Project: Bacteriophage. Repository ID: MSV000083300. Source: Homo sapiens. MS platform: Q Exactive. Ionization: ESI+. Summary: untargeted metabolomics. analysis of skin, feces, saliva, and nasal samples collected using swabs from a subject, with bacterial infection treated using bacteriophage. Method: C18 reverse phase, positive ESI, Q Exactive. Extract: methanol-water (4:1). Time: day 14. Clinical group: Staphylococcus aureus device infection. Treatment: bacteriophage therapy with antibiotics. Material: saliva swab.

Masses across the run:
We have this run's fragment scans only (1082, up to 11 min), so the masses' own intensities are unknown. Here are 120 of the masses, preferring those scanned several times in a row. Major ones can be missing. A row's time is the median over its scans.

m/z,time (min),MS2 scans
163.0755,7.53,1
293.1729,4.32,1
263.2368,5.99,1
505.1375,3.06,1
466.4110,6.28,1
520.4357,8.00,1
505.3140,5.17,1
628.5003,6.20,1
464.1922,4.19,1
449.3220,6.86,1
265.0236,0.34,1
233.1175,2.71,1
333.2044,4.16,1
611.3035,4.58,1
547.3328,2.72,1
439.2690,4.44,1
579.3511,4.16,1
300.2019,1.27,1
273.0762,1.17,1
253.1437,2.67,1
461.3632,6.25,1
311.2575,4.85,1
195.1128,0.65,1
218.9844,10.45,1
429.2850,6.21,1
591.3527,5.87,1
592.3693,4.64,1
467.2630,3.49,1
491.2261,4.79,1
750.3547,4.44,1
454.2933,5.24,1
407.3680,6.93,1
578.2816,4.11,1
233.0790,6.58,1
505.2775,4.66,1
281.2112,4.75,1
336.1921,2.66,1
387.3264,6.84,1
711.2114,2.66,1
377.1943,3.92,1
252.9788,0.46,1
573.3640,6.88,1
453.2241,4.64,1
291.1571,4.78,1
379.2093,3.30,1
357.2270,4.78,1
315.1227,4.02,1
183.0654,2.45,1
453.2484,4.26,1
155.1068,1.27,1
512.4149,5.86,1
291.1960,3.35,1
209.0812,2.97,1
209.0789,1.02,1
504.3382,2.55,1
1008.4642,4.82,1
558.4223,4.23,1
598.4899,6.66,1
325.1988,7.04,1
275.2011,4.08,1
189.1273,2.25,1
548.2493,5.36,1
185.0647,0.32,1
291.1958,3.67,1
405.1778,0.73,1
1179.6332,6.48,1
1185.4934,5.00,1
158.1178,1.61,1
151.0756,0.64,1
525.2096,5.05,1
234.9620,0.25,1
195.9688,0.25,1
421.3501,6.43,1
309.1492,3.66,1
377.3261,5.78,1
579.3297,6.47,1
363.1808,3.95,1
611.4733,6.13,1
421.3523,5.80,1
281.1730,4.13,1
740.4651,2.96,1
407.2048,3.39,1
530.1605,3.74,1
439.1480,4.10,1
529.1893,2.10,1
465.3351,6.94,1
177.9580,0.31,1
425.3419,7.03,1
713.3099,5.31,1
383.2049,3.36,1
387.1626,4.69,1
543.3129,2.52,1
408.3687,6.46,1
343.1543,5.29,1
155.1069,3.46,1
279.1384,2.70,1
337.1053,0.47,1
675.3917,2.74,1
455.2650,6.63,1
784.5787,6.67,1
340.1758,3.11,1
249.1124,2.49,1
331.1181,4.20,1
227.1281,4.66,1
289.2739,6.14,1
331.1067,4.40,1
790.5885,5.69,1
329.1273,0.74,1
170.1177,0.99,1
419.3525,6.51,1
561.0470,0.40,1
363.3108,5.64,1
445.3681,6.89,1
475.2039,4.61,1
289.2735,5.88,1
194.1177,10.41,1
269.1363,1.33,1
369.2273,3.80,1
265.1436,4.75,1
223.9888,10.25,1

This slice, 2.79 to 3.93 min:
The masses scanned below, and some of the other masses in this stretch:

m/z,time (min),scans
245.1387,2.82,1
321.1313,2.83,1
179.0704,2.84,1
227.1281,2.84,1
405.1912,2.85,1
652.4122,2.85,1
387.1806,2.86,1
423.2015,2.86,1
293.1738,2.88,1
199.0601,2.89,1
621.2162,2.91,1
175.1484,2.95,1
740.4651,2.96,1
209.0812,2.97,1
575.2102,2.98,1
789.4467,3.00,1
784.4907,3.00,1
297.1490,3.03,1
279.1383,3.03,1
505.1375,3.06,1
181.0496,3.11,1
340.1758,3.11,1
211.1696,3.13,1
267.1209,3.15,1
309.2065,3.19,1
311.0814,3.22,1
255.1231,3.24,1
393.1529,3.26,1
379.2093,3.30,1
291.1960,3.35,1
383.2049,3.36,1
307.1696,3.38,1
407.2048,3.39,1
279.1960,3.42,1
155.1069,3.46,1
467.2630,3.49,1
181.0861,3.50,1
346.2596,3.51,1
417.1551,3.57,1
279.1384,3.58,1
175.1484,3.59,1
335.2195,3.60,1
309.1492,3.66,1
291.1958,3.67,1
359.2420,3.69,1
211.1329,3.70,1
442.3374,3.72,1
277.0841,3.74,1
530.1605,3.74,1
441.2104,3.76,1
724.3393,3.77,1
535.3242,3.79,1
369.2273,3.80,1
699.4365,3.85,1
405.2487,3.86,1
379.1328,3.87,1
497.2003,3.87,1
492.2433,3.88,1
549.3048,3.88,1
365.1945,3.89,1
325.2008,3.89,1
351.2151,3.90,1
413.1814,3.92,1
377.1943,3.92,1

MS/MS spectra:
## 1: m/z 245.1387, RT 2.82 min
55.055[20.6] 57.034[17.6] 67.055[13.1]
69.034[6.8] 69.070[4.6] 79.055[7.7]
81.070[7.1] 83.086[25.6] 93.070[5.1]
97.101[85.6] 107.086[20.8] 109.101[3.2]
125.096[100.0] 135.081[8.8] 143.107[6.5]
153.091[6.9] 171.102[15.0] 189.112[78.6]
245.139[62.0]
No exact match. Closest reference: Diethyl 2-methyl-3-oxosuccinate, CCOC(=O)C(=O)C(C)C(=O)OCC ([M+H]+ 203.0914), shifted by +42.0470 (+C3H6). 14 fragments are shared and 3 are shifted. So [M+H]+ of C12H20O5. The formula is firmer than the structure.
Assigned peaks:
  m/z 55.055 C4H7+ (C8H14O5 lost)
  m/z 57.034 C3H5O+ (C9H16O4 lost)
  m/z 67.055 C5H7+ (C7H14O5 lost)
  m/z 69.034 C4H5O+ (C8H16O4 lost)
  m/z 69.070 C5H9+ (C7H12O5 lost)
  m/z 79.055 C6H7+ (C6H14O5 lost)
  m/z 81.070 C6H9+ (C6H12O5 lost)
  m/z 83.086 C6H11+ (C6H10O5 lost)
  m/z 93.070 C7H9+ (C5H12O5 lost)
  m/z 97.101 C7H13+ (C5H8O5 lost)
  m/z 107.086 C8H11+ (C4H10O5 lost)
  m/z 109.101 C8H13+ (C4H8O5 lost)
  m/z 125.096 C8H13O+ (C4H8O4 lost)
  m/z 135.081 C9H11O+
  m/z 153.091 C9H13O2+ (C3H8O3 lost)
  m/z 171.102 C9H15O3+ (C3H6O2 lost)
  m/z 189.112 C9H17O4+ (C3H4O lost)
  m/z 245.139 precursor

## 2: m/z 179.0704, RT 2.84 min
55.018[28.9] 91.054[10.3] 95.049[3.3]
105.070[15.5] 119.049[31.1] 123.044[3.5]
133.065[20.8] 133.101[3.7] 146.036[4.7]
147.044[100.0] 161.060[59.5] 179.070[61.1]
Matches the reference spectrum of Coniferyl aldehyde. Formula C10H10O3, ion [M+H]+, structure COc1cc(C=CC=O)ccc1O. Class: Benzenoids / Phenols.
Assigned peaks:
  m/z 55.018 C3H3O+ (C7H8O2 lost)
  m/z 91.054 C7H7+ benzyl/tropylium
  m/z 95.049 C6H7O+ (C4H4O2 lost)
  m/z 105.070 C8H9+ (C2H2O3 lost)
  m/z 119.049 C8H7O+ (C2H4O2 lost)
  m/z 123.044 C7H7O2+ from *c1ccc(O)c(OC)c1
  m/z 133.065 C9H9O+ (CH2O2 lost)
  m/z 147.044 C9H7O2+ coumaroyl acylium
  m/z 161.060 C10H9O2+ (H2O lost)
  m/z 179.070 precursor

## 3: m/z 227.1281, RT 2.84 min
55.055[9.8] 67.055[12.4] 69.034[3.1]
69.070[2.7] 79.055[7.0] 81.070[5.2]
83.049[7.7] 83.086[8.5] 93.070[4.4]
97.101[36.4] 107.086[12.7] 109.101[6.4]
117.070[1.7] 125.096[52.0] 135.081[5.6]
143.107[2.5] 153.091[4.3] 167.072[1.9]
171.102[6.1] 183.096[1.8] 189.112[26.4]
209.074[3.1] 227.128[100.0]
Comes out with scan 1, and together they fit one molecule, C12H20O5, as [M+H]+ there and [M+H-H2O]+ here. That would make the ion C12H19O4+.
Assigned peaks:
  m/z 55.055 C4H7+ (C8H12O4 lost)
  m/z 67.055 C5H7+ (C7H12O4 lost)
  m/z 69.034 C4H5O+ (C8H14O3 lost)
  m/z 69.070 C5H9+ (C7H10O4 lost)
  m/z 79.055 C6H7+ (C6H12O4 lost)
  m/z 81.070 C6H9+ (C6H10O4 lost)
  m/z 83.049 C5H7O+ (C7H12O3 lost)
  m/z 83.086 C6H11+ (C6H8O4 lost)
  m/z 93.070 C7H9+ (C5H10O4 lost)
  m/z 97.101 C7H13+ (C5H6O4 lost)
  m/z 107.086 C8H11+ (C4H8O4 lost)
  m/z 109.101 C8H13+ (C4H6O4 lost)
  m/z 125.096 C8H13O+ (C4H6O3 lost)
  m/z 135.081 C9H11O+ (C3H8O3 lost)
  m/z 143.107 C8H15O2+ (C4H4O2 lost)
  m/z 153.091 C9H13O2+ (C3H6O2 lost)
  m/z 171.102 C9H15O3+ (C3H4O lost)
  m/z 189.112 C9H17O4+ (C3H2 lost)
  m/z 227.128 precursor

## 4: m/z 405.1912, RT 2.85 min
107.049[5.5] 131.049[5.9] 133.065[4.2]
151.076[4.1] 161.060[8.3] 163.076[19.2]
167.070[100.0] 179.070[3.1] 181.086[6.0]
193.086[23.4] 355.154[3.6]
Ion formula C22H29O7+; adduct and structure open. (p = 1.00).
Assigned peaks:
  m/z 107.049 C7H7O+
  m/z 131.049 C9H7O+
  m/z 133.065 C9H9O+
  m/z 151.076 C9H11O2+
  m/z 161.060 C10H9O2+
  m/z 163.076 C10H11O2+
  m/z 167.070 C9H11O3+
  m/z 181.086 C10H13O3+
  m/z 193.086 C11H13O3+

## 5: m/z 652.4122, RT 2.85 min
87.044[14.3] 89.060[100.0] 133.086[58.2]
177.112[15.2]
Level 3: C28H58O15 | [M+NH4]+ | HO-PEG14-OH or isomer | OCCOCCOCCOCCOCCOCCOCCOCCOCCOCCOCCOCCOCCOCCO.
Assigned peaks:
  m/z 87.044 C4H7O2+
  m/z 89.060 C4H9O2+
  m/z 133.086 C6H13O3+
  m/z 177.112 C8H17O4+

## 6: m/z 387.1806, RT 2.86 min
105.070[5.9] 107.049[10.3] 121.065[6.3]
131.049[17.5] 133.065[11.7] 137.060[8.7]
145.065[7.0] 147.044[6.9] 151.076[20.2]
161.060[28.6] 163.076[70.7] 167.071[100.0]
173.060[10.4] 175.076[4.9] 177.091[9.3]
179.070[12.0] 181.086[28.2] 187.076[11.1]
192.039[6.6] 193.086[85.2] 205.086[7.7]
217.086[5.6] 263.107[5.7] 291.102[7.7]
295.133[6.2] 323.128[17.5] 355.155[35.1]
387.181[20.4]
Ion formula C22H27O6+; adduct and structure open. (p = 0.95).
Assigned peaks:
  m/z 105.070 C8H9+
  m/z 107.049 C7H7O+
  m/z 121.065 C8H9O+
  m/z 131.049 C9H7O+
  m/z 133.065 C9H9O+
  m/z 137.060 C8H9O2+
  m/z 145.065 C10H9O+
  m/z 147.044 C9H7O2+
  m/z 151.076 C9H11O2+
  m/z 161.060 C10H9O2+
  m/z 163.076 C10H11O2+
  m/z 167.071 C9H11O3+
  m/z 173.060 C11H9O2+
  m/z 175.076 C11H11O2+
  m/z 177.091 C11H13O2+
  m/z 179.070 C10H11O3+
  m/z 181.086 C10H13O3+
  m/z 187.076 C12H11O2+
  m/z 193.086 C11H13O3+ (C11H14O3 lost)
  m/z 205.086 C12H13O3+ (C10H14O3 lost)
  m/z 217.086 C13H13O3+ (C9H14O3 lost)
  m/z 291.102 C19H15O3+
  m/z 295.133 C19H19O3+ (C3H8O3 lost)
  m/z 323.128 C20H19O4+
  m/z 355.155 C21H23O5+ (CH4O lost)
  m/z 387.181 precursor

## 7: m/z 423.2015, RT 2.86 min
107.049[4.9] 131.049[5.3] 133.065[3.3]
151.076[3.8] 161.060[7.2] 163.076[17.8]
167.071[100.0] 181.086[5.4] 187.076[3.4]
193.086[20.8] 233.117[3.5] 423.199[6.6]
Tentatively 5,5'-Dimethoxysecoisolariciresinol, COc1cc(CC(CO)C(CO)Cc2cc(OC)c(O)c(OC)c2)cc(OC)c1O (C22H30O8, [M+H]+). (p = 0.56). Likely class: Dibenzylbutane lignans.
Ranked candidates for C22H30O8 [M+H]+:
  56% 5,5'-Dimethoxysecoisolariciresinol, COc1cc(CC(CO)C(CO)Cc2cc(OC)c(O)c(OC)c2)cc(OC)c1O
  4% COc1cc(CC(O)C(O)CC(O)CCc2cc(OC)c(O)c(OC)c2)ccc1O
  40% none of these
Assigned peaks:
  m/z 107.049 C7H7O+
  m/z 131.049 C9H7O+
  m/z 161.060 C10H9O2+
  m/z 163.076 C10H11O2+
  m/z 167.071 C9H11O3+
  m/z 181.086 C10H13O3+
  m/z 193.086 C11H13O3+
  m/z 423.199 precursor

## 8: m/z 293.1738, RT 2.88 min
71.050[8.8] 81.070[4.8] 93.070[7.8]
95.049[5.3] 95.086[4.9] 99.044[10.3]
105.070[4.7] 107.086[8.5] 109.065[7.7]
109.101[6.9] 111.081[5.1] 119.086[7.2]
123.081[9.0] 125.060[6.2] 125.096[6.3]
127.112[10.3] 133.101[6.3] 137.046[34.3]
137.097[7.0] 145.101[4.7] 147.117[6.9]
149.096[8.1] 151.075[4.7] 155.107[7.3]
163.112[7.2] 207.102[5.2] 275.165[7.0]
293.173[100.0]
Losses from the precursor: C6H10O4 to 147.117. By mass alone: 163.112 C11H15O+, 155.107 C9H15O2+, 149.096 C10H13O+, 147.117 C11H15+, 145.101 C11H13+, 137.097 C9H13O+, 137.046 C5H5N4O+, 133.101 C10H13+, 127.112 C8H15O+, 125.096 C8H13O+, 125.060 C7H9O2+, 123.081 C8H11O+, 119.086 C9H11+, 111.081 C7H11O+, 109.101 C8H13+, 109.065 C7H9O+, 107.086 C8H11+, 105.070 C8H9+, 99.044 C5H7O2+, 95.086 C7H11+, 95.049 C6H7O+, 93.070 C7H9+, 81.070 C6H9+, 71.050 C4H7O+. No formula scored well. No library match.

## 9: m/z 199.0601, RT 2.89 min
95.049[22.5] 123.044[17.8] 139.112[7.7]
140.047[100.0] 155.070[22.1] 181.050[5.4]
Syringic acid, C9H10O5, [M+H]+, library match (level 2). SMILES COc1cc(C(=O)O)cc(OC)c1O. (Benzenoids > Benzene and substituted derivatives).
Assigned peaks:
  m/z 95.049 C6H7O+ (C3H4O4 lost)
  m/z 123.044 C7H7O2+ (C2H4O3 lost)
  m/z 140.047 C7H8O3+•
  m/z 155.070 C8H11O3+ (CO2 lost)
  m/z 181.050 C9H9O4+ (H2O lost)

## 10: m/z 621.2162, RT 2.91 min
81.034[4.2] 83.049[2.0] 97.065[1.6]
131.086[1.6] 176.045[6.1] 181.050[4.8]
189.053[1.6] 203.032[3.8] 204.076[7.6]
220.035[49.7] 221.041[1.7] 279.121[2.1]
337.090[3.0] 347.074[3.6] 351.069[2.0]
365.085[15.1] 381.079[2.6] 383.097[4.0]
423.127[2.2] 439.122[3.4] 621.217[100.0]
Likely formula C28H38O14 ([M+Na]+, ion C28H38NaO14+). (p = 0.98).
Ranked candidates for C28H38O14 [M+Na]+:
  11% COc1cc(CCCO)ccc1OC(CO)COC1OC(COC(=O)c2cc(OC)c(O)c(OC)c2)C(O)C(O)C1O (in silico)
  89% none of these
Assigned peaks:
  m/z 81.034 C5H5O+
  m/z 83.049 C5H7O+
  m/z 176.045 C8H9NaO3+•
  m/z 181.050 C9H9O4+
  m/z 203.032 C9H8NaO4+
  m/z 204.076 C10H13NaO3+•
  m/z 220.035 C9H9NaO5+•
  m/z 279.121 C13H20NaO5+
  m/z 337.090 C14H18NaO8+
  m/z 347.074 C15H16NaO8+
  m/z 351.069 C14H16NaO9+
  m/z 365.085 C15H18NaO9+
  m/z 381.079 C15H18NaO10+
  m/z 383.097 C17H19O10+
  m/z 423.127 C18H24NaO10+ (C10H14O4 lost)
  m/z 439.122 C18H24NaO11+ (C10H14O3 lost)
  m/z 621.217 precursor

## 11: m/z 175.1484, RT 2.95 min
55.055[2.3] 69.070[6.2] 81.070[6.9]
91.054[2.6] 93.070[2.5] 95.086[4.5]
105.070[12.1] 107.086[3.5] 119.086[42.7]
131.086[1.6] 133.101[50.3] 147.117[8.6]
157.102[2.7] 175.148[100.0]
Ion formula C13H19+; adduct and structure open. (p = 1.00).
Ranked candidates for C13H20O [M+H-H2O]+:
  12% 2,5,5-trimethyl-1,3,6,7-tetrahydronaphthalen-2-ol, CC1(O)CC=C2C(=CCCC2(C)C)C1
  3% CC1=CC2=CC(O)CC(C)(C)C2CC1 (in silico)
  85% none of these
Assigned peaks:
  m/z 55.055 C4H7+ (C9H12 lost)
  m/z 69.070 C5H9+ (C8H10 lost)
  m/z 81.070 C6H9+ (C7H10 lost)
  m/z 91.054 C7H7+ (C6H12 lost)
  m/z 93.070 C7H9+ (C6H10 lost)
  m/z 95.086 C7H11+ (C6H8 lost)
  m/z 105.070 C8H9+ (C5H10 lost)
  m/z 107.086 C8H11+ (C5H8 lost)
  m/z 119.086 C9H11+ (C4H8 lost)
  m/z 133.101 C10H13+ (C3H6 lost)
  m/z 147.117 C11H15+ (C2H4 lost)
  m/z 175.148 precursor

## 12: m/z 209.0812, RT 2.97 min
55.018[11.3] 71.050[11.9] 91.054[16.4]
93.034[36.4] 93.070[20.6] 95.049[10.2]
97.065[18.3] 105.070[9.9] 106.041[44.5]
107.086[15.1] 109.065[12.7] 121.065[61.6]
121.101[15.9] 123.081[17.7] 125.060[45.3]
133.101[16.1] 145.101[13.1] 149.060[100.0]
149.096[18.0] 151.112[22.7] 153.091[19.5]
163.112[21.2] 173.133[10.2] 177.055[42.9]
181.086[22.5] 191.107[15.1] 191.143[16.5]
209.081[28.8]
Ion formula C11H13O4+; adduct and structure open. (p = 1.00).
Assigned peaks:
  m/z 55.018 C3H3O+ (C8H10O3 lost)
  m/z 71.050 C4H7O+ (C7H6O3 lost)
  m/z 91.054 C7H7+ (C4H6O4 lost)
  m/z 93.034 C6H5O+ (C5H8O3 lost)
  m/z 93.070 C7H9+ (C4H4O4 lost)
  m/z 95.049 C6H7O+ (C5H6O3 lost)
  m/z 97.065 C6H9O+ (C5H4O3 lost)
  m/z 105.070 C8H9+ (C3H4O4 lost)
  m/z 106.041 C7H6O+•
  m/z 107.086 C8H11+ (C3H2O4 lost)
  m/z 109.065 C7H9O+ (C4H4O3 lost)
  m/z 121.065 C8H9O+ (C3H4O3 lost)
  m/z 121.101 C9H13+ (C2O4 lost)
  m/z 123.081 C8H11O+ (C3H2O3 lost)
  m/z 125.060 C7H9O2+ (C4H4O2 lost)
  m/z 149.060 C9H9O2+ (C2H4O2 lost)
  m/z 153.091 C9H13O2+ (C2O2 lost)
  m/z 177.055 C10H9O3+ (CH4O lost)
  m/z 181.086 C10H13O3+ (CO lost)
  m/z 209.081 precursor

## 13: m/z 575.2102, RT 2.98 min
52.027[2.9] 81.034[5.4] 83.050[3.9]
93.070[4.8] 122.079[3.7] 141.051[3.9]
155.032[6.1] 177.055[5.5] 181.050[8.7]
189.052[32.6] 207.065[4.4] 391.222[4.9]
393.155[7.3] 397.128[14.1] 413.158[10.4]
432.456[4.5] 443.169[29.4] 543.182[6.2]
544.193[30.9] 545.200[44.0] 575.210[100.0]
Likely formula C27H36O12 ([M+Na]+, ion C27H36NaO12+). (p = 0.97).
Ranked candidates for C27H36O12 [M+Na]+:
  17% Lyoniside, COc1cc(C2c3c(cc(OC)c(O)c3OC)CC(CO)C2COC2OCC(O)C(O)C2O)cc(OC)c1O
  5% Prupaside, COc1cc(CC2COC(c3cc(OC)c(O)c(OC)c3)C2COC2OCC(O)C(O)C2O)cc(OC)c1O
  4% COc1cc(C2c3c(cc(OC)c(OC4OCC(O)C(O)C4O)c3OC)CC(CO)C2CO)cc(OC)c1O
  74% none of these
Assigned peaks:
  m/z 81.034 C5H5O+
  m/z 83.050 C5H7O+
  m/z 93.070 C7H9+
  m/z 155.032 C5H8NaO4+
  m/z 177.055 C10H9O3+
  m/z 181.050 C9H9O4+
  m/z 189.052 C9H10NaO3+
  m/z 207.065 C11H11O4+
  m/z 393.155 C20H25O8+ (C7H11NaO4 lost)
  m/z 397.128 C20H22NaO7+ (C7H14O5 lost)
  m/z 413.158 C21H26NaO7+ (C6H10O5 lost)
  m/z 443.169 C22H28NaO8+ (C5H8O4 lost)
  m/z 544.193 C26H33NaO11+•
  m/z 545.200 C26H34NaO11+ (CH2O lost)
  m/z 575.210 precursor

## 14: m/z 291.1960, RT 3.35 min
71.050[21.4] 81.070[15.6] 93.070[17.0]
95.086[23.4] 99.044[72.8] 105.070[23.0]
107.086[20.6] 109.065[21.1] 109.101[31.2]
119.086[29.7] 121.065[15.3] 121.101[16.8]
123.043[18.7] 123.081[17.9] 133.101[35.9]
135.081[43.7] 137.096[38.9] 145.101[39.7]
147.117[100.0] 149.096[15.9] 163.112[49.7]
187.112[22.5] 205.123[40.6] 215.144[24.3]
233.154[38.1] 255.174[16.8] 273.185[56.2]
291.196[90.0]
Likely formula C18H26O3 ([M+H]+, ion C18H27O3+). (p = 0.79).
Assigned peaks:
  m/z 71.050 C4H7O+
  m/z 81.070 C6H9+
  m/z 93.070 C7H9+ (C11H18O3 lost)
  m/z 95.086 C7H11+ (C11H16O3 lost)
  m/z 99.044 C5H7O2+ (C13H20O lost)
  m/z 105.070 C8H9+ (C10H18O3 lost)
  m/z 107.086 C8H11+ (C10H16O3 lost)
  m/z 109.065 C7H9O+ (C11H18O2 lost)
  m/z 109.101 C8H13+ (C10H14O3 lost)
  m/z 119.086 C9H11+ (C9H16O3 lost)
  m/z 121.065 C8H9O+ (C10H18O2 lost)
  m/z 121.101 C9H13+ (C9H14O3 lost)
  m/z 123.081 C8H11O+ (C10H16O2 lost)
  m/z 133.101 C10H13+ (C8H14O3 lost)
  m/z 135.081 C9H11O+ (C9H16O2 lost)
  m/z 137.096 C9H13O+ (C9H14O2 lost)
  m/z 145.101 C11H13+ (C7H14O3 lost)
  m/z 147.117 C11H15+ (C7H12O3 lost)
  m/z 149.096 C10H13O+ (C8H14O2 lost)
  m/z 163.112 C11H15O+ (C7H12O2 lost)
  m/z 187.112 C13H15O+ (C5H12O2 lost)
  m/z 205.123 C13H17O2+ (C5H10O lost)
  m/z 215.144 C15H19O+ (C3H8O2 lost)
  m/z 233.154 C15H21O2+ (C3H6O lost)
  m/z 273.185 C18H25O2+ (H2O lost)
  m/z 291.196 precursor

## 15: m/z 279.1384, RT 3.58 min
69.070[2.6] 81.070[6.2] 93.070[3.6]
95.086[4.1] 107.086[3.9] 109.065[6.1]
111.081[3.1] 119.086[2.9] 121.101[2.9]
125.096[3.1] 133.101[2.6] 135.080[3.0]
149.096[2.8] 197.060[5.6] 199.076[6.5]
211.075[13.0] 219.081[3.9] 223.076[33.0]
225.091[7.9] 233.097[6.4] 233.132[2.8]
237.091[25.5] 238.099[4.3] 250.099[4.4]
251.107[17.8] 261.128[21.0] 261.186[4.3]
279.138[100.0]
Ion formula C19H19O2+; adduct and structure open. (p = 1.00).
Assigned peaks:
  m/z 69.070 C5H9+
  m/z 81.070 C6H9+ (C13H10O2 lost)
  m/z 93.070 C7H9+ (C12H10O2 lost)
  m/z 95.086 C7H11+ (C12H8O2 lost)
  m/z 107.086 C8H11+ (C11H8O2 lost)
  m/z 109.065 C7H9O+ (C12H10O lost)
  m/z 111.081 C7H11O+ (C12H8O lost)
  m/z 119.086 C9H11+ (C10H8O2 lost)
  m/z 121.101 C9H13+ (C10H6O2 lost)
  m/z 125.096 C8H13O+ (C11H6O lost)
  m/z 133.101 C10H13+ (C9H6O2 lost)
  m/z 135.080 C9H11O+ (C10H8O lost)
  m/z 149.096 C10H13O+ (C9H6O lost)
  m/z 197.060 C13H9O2+ (C6H10 lost)
  m/z 199.076 C13H11O2+ (C6H8 lost)
  m/z 211.075 C14H11O2+ (C5H8 lost)
  m/z 219.081 C16H11O+ (C3H8O lost)
  m/z 223.076 C15H11O2+ (C4H8 lost)
  m/z 225.091 C15H13O2+ (C4H6 lost)
  m/z 233.097 C17H13O+ (C2H6O lost)
  m/z 233.132 C18H17+ (CH2O2 lost)
  m/z 237.091 C16H13O2+ (C3H6 lost)
  m/z 238.099 C16H14O2+•
  m/z 250.099 C17H14O2+•
  m/z 251.107 C17H15O2+ (C2H4 lost)
  m/z 261.128 C19H17O+ (H2O lost)
  m/z 279.138 precursor

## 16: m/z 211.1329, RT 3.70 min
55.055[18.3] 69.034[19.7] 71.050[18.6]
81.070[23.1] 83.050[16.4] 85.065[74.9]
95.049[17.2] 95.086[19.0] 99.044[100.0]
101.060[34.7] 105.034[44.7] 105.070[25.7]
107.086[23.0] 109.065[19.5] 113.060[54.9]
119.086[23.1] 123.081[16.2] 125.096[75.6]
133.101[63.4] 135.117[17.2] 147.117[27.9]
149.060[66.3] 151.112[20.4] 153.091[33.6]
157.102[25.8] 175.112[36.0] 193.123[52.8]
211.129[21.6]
Ion formula C12H19O3+; adduct and structure open. (p = 1.00).
Assigned peaks:
  m/z 55.055 C4H7+ (C8H12O3 lost)
  m/z 69.034 C4H5O+ (C8H14O2 lost)
  m/z 71.050 C4H7O+ (C8H12O2 lost)
  m/z 81.070 C6H9+ (C6H10O3 lost)
  m/z 83.050 C5H7O+ (C7H12O2 lost)
  m/z 85.065 C5H9O+ (C7H10O2 lost)
  m/z 95.049 C6H7O+ (C6H12O2 lost)
  m/z 95.086 C7H11+ (C5H8O3 lost)
  m/z 99.044 C5H7O2+ (C7H12O lost)
  m/z 101.060 C5H9O2+ (C7H10O lost)
  m/z 105.034 C7H5O+
  m/z 105.070 C8H9+ (C4H10O3 lost)
  m/z 107.086 C8H11+ (C4H8O3 lost)
  m/z 109.065 C7H9O+ (C5H10O2 lost)
  m/z 113.060 C6H9O2+ (C6H10O lost)
  m/z 119.086 C9H11+ (C3H8O3 lost)
  m/z 123.081 C8H11O+ (C4H8O2 lost)
  m/z 125.096 C8H13O+ (C4H6O2 lost)
  m/z 133.101 C10H13+ (C2H6O3 lost)
  m/z 135.117 C10H15+ (C2H4O3 lost)
  m/z 147.117 C11H15+ (CH2O2 + H2O lost)
  m/z 149.060 C9H9O2+
  m/z 151.112 C10H15O+ (C2H4O2 lost)
  m/z 153.091 C9H13O2+ (C3H6O lost)
  m/z 157.102 C12H13+ (3 H2O lost)
  m/z 175.112 C12H15O+ (2 H2O lost)
  m/z 193.123 C12H17O2+ (H2O lost)

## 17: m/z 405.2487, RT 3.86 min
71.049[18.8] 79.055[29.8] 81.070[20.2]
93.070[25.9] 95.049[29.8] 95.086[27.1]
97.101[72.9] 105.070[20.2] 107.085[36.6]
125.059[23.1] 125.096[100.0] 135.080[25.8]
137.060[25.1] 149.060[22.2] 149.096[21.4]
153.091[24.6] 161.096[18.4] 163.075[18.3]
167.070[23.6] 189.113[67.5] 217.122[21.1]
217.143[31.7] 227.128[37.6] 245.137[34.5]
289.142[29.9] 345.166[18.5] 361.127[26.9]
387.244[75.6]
Best ion formula, uncertain: C20H37O8+.
Assigned peaks:
  m/z 71.049 C4H7O+
  m/z 79.055 C6H7+
  m/z 81.070 C6H9+
  m/z 93.070 C7H9+
  m/z 95.049 C6H7O+
  m/z 95.086 C7H11+
  m/z 97.101 C7H13+
  m/z 105.070 C8H9+
  m/z 107.085 C8H11+
  m/z 125.059 C7H9O2+
  m/z 125.096 C8H13O+
  m/z 135.080 C9H11O+
  m/z 137.060 C8H9O2+
  m/z 149.060 C9H9O2+
  m/z 149.096 C10H13O+
  m/z 153.091 C9H13O2+
  m/z 161.096 C11H13O+
  m/z 167.070 C9H11O3+
  m/z 189.113 C9H17O4+
  m/z 217.122 C14H17O2+
  m/z 217.143 C11H21O4+ (C9H16O4 lost)
  m/z 227.128 C12H19O4+ (C8H18O4 lost)

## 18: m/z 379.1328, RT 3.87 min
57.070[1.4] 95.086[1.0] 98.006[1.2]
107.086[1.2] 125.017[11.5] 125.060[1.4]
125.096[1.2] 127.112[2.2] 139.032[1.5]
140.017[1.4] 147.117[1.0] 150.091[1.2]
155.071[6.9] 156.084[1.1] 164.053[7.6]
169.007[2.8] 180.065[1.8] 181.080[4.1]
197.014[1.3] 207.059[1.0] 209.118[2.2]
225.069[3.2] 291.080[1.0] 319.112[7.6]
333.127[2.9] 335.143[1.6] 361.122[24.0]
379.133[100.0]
Likely formula C18H22N2O5S ([M+H]+, ion C18H23N2O5S+). (p = 0.81).
Assigned peaks:
  m/z 57.070 C4H9+
  m/z 95.086 C7H11+
  m/z 98.006 C4H4NS+
  m/z 107.086 C8H11+
  m/z 125.017 C5H5N2S+
  m/z 125.060 C7H9O2+
  m/z 125.096 C8H13O+
  m/z 127.112 C8H15O+
  m/z 139.032 C6H7N2S+
  m/z 140.017 C6H6NOS+
  m/z 147.117 C11H15+
  m/z 150.091 C9H12NO+
  m/z 155.071 C8H11O3+
  m/z 156.084 C8H14NS+
  m/z 164.053 C9H10NS+
  m/z 169.007 C6H5N2O2S+
  m/z 180.065 C9H10NO3+ (C9H13NO2S lost)
  m/z 181.080 C9H13N2S+ (C9H10O5 lost)
  m/z 207.059 C10H11N2OS+ (C8H12O4 lost)
  m/z 209.118 C12H17O3+ (C6H6N2O2S lost)
  m/z 225.069 C10H13N2O2S+ (C8H10O3 lost)
  m/z 291.080 C14H15N2O3S+ (C4H8O2 lost)
  m/z 319.112 C16H19N2O3S+ (C2H4O2 lost)
  m/z 333.127 C17H21N2O3S+ (CH2O2 lost)
  m/z 335.143 C17H23N2O3S+ (CO2 lost)
  m/z 361.122 C18H21N2O4S+ (H2O lost)
  m/z 379.133 precursor

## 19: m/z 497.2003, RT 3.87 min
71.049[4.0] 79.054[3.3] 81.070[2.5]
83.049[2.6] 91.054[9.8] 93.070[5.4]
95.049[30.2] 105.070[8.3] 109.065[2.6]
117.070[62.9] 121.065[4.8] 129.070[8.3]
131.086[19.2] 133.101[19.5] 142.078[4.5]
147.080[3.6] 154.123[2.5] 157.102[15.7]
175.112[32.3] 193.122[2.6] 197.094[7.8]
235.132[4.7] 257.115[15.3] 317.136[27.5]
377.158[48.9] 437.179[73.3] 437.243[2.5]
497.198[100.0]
Likely formula C22H34O11 ([M+Na]+, ion C22H34NaO11+). (p = 0.81).
Assigned peaks:
  m/z 71.049 C4H7O+
  m/z 79.054 C6H7+
  m/z 91.054 C7H7+
  m/z 93.070 C7H9+
  m/z 95.049 C6H7O+
  m/z 105.070 C8H9+
  m/z 117.070 C9H9+
  m/z 121.065 C8H9O+
  m/z 129.070 C10H9+
  m/z 131.086 C10H11+
  m/z 133.101 C10H13+
  m/z 147.080 C10H11O+
  m/z 157.102 C12H13+
  m/z 175.112 C12H15O+
  m/z 197.094 C12H14NaO+
  m/z 235.132 C14H19O3+
  m/z 257.115 C14H18NaO3+
  m/z 317.136 C16H22NaO5+ (C6H12O6 lost)
  m/z 377.158 C18H26NaO7+ (C4H8O4 lost)
  m/z 437.179 C20H30NaO9+ (C2H4O2 lost)
  m/z 497.198 precursor

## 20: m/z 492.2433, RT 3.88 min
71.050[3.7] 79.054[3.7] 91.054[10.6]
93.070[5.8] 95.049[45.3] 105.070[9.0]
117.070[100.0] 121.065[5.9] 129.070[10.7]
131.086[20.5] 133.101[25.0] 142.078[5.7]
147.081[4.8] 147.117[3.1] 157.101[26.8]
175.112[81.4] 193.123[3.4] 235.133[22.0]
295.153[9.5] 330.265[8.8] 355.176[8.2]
Appears at about the same time as scan 19, and the two masses fit one molecule, C22H34O11, as [M+Na]+ there and [M+NH4]+ here. So this ion is probably C22H38NO11+.
Assigned peaks:
  m/z 91.054 C7H7+
  m/z 93.070 C7H9+
  m/z 95.049 C6H7O+
  m/z 105.070 C8H9+
  m/z 117.070 C9H9+
  m/z 121.065 C8H9O+
  m/z 129.070 C10H9+
  m/z 131.086 C10H11+
  m/z 133.101 C10H13+
  m/z 147.081 C10H11O+
  m/z 157.101 C12H13+
  m/z 175.112 C12H15O+
  m/z 235.133 C14H19O3+
  m/z 330.265 C18H36NO4+ (C4H2O7 lost)
  m/z 355.176 C18H27O7+ (C4H11NO4 lost)

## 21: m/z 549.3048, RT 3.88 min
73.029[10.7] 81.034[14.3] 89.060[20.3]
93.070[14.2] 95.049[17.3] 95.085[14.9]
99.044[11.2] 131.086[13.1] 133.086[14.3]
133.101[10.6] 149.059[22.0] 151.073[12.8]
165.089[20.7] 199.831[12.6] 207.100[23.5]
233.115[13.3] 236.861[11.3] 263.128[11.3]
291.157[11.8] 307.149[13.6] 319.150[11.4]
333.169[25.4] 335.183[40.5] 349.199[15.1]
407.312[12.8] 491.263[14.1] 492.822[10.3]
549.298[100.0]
By mass alone: 133.101 C10H13+, 133.086 C6H13O3+, 131.086 C10H11+, 99.044 C5H7O2+, 95.085 C7H11+, 95.049 C6H7O+, 93.070 C7H9+, 89.060 C4H9O2+, 81.034 C5H5O+, 73.029 C3H5O2+. Often a marker: 133.086 (polyethylene glycol unit), 89.060 (polyethylene glycol unit); isomers are possible. No formula scored well. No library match.

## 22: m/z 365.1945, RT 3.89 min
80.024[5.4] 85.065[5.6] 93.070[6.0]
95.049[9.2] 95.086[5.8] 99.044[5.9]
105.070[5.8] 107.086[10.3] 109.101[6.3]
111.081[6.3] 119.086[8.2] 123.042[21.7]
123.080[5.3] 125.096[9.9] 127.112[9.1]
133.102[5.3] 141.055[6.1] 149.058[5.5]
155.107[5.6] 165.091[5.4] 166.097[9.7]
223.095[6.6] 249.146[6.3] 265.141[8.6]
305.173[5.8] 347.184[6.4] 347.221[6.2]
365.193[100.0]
Best ion formula, uncertain: C18H30NaO6+. A better scan would help confirm this. (p = 0.76).
Assigned peaks:
  m/z 85.065 C5H9O+
  m/z 93.070 C7H9+
  m/z 95.049 C6H7O+
  m/z 95.086 C7H11+
  m/z 99.044 C5H7O2+
  m/z 105.070 C8H9+
  m/z 107.086 C8H11+
  m/z 109.101 C8H13+
  m/z 111.081 C7H11O+
  m/z 119.086 C9H11+
  m/z 123.042 C5H8NaO2+
  m/z 123.080 C8H11O+
  m/z 125.096 C8H13O+
  m/z 127.112 C8H15O+
  m/z 133.102 C10H13+
  m/z 141.055 C7H9O3+
  m/z 149.058 C7H10NaO2+
  m/z 155.107 C9H15O2+
  m/z 165.091 C10H13O2+
  m/z 223.095 C10H16NaO4+ (C8H14O2 lost)
  m/z 249.146 C13H22NaO3+ (C5H8O3 lost)
  m/z 265.141 C13H22NaO4+ (C5H8O2 lost)
  m/z 305.173 C16H26NaO4+ (C2H4O2 lost)
  m/z 347.184 C18H28NaO5+ (H2O lost)
  m/z 365.193 precursor

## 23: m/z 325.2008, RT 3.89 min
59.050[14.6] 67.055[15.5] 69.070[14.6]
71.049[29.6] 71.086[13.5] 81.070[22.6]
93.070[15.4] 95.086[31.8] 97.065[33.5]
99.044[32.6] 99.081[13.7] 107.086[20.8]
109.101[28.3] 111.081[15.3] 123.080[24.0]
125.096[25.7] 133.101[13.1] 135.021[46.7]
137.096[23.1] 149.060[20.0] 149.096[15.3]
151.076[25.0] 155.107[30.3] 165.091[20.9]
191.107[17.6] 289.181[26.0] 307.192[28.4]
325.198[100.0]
Losses from the precursor: 2 H2O to 289.181. By mass alone: 155.107 C9H15O2+, 151.076 C9H11O2+, 149.096 C10H13O+, 137.096 C9H13O+, 133.101 C10H13+, 125.096 C8H13O+, 123.080 C8H11O+, 111.081 C7H11O+, 109.101 C8H13+, 107.086 C8H11+, 99.081 C6H11O+, 99.044 C5H7O2+, 97.065 C6H9O+, 95.086 C7H11+, 93.070 C7H9+, 81.070 C6H9+, 71.086 C5H11+, 71.049 C4H7O+, 69.070 C5H9+, 67.055 C5H7+, 59.050 C3H7O+. No formula scored well. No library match.

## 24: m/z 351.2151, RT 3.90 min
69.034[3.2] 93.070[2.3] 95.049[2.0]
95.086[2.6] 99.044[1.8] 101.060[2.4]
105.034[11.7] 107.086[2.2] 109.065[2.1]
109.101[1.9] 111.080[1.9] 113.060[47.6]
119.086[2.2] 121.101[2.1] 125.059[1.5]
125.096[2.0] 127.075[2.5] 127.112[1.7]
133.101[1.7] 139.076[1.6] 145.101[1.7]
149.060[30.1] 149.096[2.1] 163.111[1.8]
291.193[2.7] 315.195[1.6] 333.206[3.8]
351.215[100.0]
Best ion formula, uncertain: C18H32NaO5+. This ion alone may not settle the call. (p = 0.52).
Assigned peaks:
  m/z 69.034 C4H5O+
  m/z 93.070 C7H9+
  m/z 95.049 C6H7O+
  m/z 95.086 C7H11+
  m/z 101.060 C5H9O2+
  m/z 105.034 C7H5O+
  m/z 107.086 C8H11+
  m/z 109.065 C7H9O+
  m/z 109.101 C8H13+
  m/z 111.080 C7H11O+
  m/z 113.060 C6H9O2+
  m/z 119.086 C9H11+
  m/z 121.101 C9H13+
  m/z 125.096 C8H13O+
  m/z 127.075 C7H11O2+
  m/z 149.060 C9H9O2+
  m/z 149.096 C10H13O+
  m/z 291.193 C16H28NaO3+ (C2H4O2 lost)
  m/z 351.215 precursor

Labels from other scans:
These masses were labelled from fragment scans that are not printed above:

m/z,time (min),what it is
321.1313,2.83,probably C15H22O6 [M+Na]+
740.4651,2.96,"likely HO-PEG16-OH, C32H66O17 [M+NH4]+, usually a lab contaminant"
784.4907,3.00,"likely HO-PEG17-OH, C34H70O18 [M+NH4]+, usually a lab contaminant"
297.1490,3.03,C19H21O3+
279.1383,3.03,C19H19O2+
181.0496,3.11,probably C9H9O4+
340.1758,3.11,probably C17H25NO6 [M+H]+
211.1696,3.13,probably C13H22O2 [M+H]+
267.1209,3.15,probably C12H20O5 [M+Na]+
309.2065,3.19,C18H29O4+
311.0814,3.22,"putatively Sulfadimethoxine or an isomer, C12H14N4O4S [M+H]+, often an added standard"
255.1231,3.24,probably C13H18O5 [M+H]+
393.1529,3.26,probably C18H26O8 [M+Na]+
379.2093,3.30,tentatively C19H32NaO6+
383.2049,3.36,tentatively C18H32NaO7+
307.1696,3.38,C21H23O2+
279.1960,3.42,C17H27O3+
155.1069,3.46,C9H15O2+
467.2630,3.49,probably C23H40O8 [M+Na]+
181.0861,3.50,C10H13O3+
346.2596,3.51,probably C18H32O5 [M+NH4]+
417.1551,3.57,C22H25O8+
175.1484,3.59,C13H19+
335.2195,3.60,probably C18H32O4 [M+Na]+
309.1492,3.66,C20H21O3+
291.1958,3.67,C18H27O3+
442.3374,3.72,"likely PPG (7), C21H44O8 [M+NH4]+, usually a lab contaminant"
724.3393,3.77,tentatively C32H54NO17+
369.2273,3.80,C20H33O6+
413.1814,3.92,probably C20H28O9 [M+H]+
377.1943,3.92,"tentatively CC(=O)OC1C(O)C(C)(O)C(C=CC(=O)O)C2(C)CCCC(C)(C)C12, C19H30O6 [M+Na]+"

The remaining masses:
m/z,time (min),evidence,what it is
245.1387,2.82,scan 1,probably C12H20O5 [M+H]+
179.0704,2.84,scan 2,"putatively Coniferyl aldehyde, C10H10O3 [M+H]+"
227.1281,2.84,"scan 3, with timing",probably [M+H-H2O]+ of the molecule that gives 245.1387 (C12H20O5)
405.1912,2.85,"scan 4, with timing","probably [M+H-H2O]+ of the molecule that gives 423.2015 (tentatively 5,5'-Dimethoxysecoisolariciresinol)"
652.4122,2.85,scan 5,"tentatively HO-PEG14-OH or an isomer, C28H58O15 [M+NH4]+, usually a lab contaminant"
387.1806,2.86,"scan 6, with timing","probably [M+H-2H2O]+ of the molecule that gives 423.2015 (tentatively 5,5'-Dimethoxysecoisolariciresinol)"
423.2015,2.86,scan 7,"tentatively 5,5'-Dimethoxysecoisolariciresinol, C22H30O8 [M+H]+"
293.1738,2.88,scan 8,unknown
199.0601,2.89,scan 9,"putatively Syringic acid, C9H10O5 [M+H]+"
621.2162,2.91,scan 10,probably C28H38O14 [M+Na]+
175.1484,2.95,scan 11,C13H19+
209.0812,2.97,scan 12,C11H13O4+
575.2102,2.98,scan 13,probably C27H36O12 [M+Na]+
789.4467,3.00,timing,"probably [M+Na]+ of the molecule that gives 784.4907 (likely HO-PEG17-OH), usually a lab contaminant"
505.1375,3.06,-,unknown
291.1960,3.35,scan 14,probably C18H26O3 [M+H]+
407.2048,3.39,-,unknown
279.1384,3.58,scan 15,C19H19O2+
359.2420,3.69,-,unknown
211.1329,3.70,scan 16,C12H19O3+
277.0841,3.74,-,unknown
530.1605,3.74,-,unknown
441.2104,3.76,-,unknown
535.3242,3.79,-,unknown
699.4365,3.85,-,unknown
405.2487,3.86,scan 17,tentatively C20H37O8+
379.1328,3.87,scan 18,probably C18H22N2O5S [M+H]+
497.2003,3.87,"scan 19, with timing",probably [M+Na]+ of the molecule that gives 492.2433 (C22H34O11)
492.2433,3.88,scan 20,probably C22H34O11 [M+NH4]+
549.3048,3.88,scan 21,unknown
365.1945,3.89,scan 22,tentatively C18H30NaO6+
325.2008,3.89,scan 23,unknown
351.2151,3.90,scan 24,tentatively C18H32NaO5+

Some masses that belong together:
- At 2.82 min, 2 masses probably come from one molecule, C12H20O5: 245.1387 [M+H]+ and 227.1281 [M+H-H2O]+.
- At 2.86 min, 3 masses probably come from one molecule, tentatively 5,5'-Dimethoxysecoisolariciresinol (C22H30O8): 423.2015 [M+H]+, 405.1912 [M+H-H2O]+ and 387.1806 [M+H-2H2O]+.
- At 3.00 min, 2 masses probably come from one molecule, likely HO-PEG17-OH (C34H70O18), usually a lab contaminant: 784.4907 [M+NH4]+ and 789.4467 [M+Na]+.
- At 3.88 min, 2 masses probably come from one molecule, C22H34O11: 492.2433 [M+NH4]+ and 497.2003 [M+Na]+.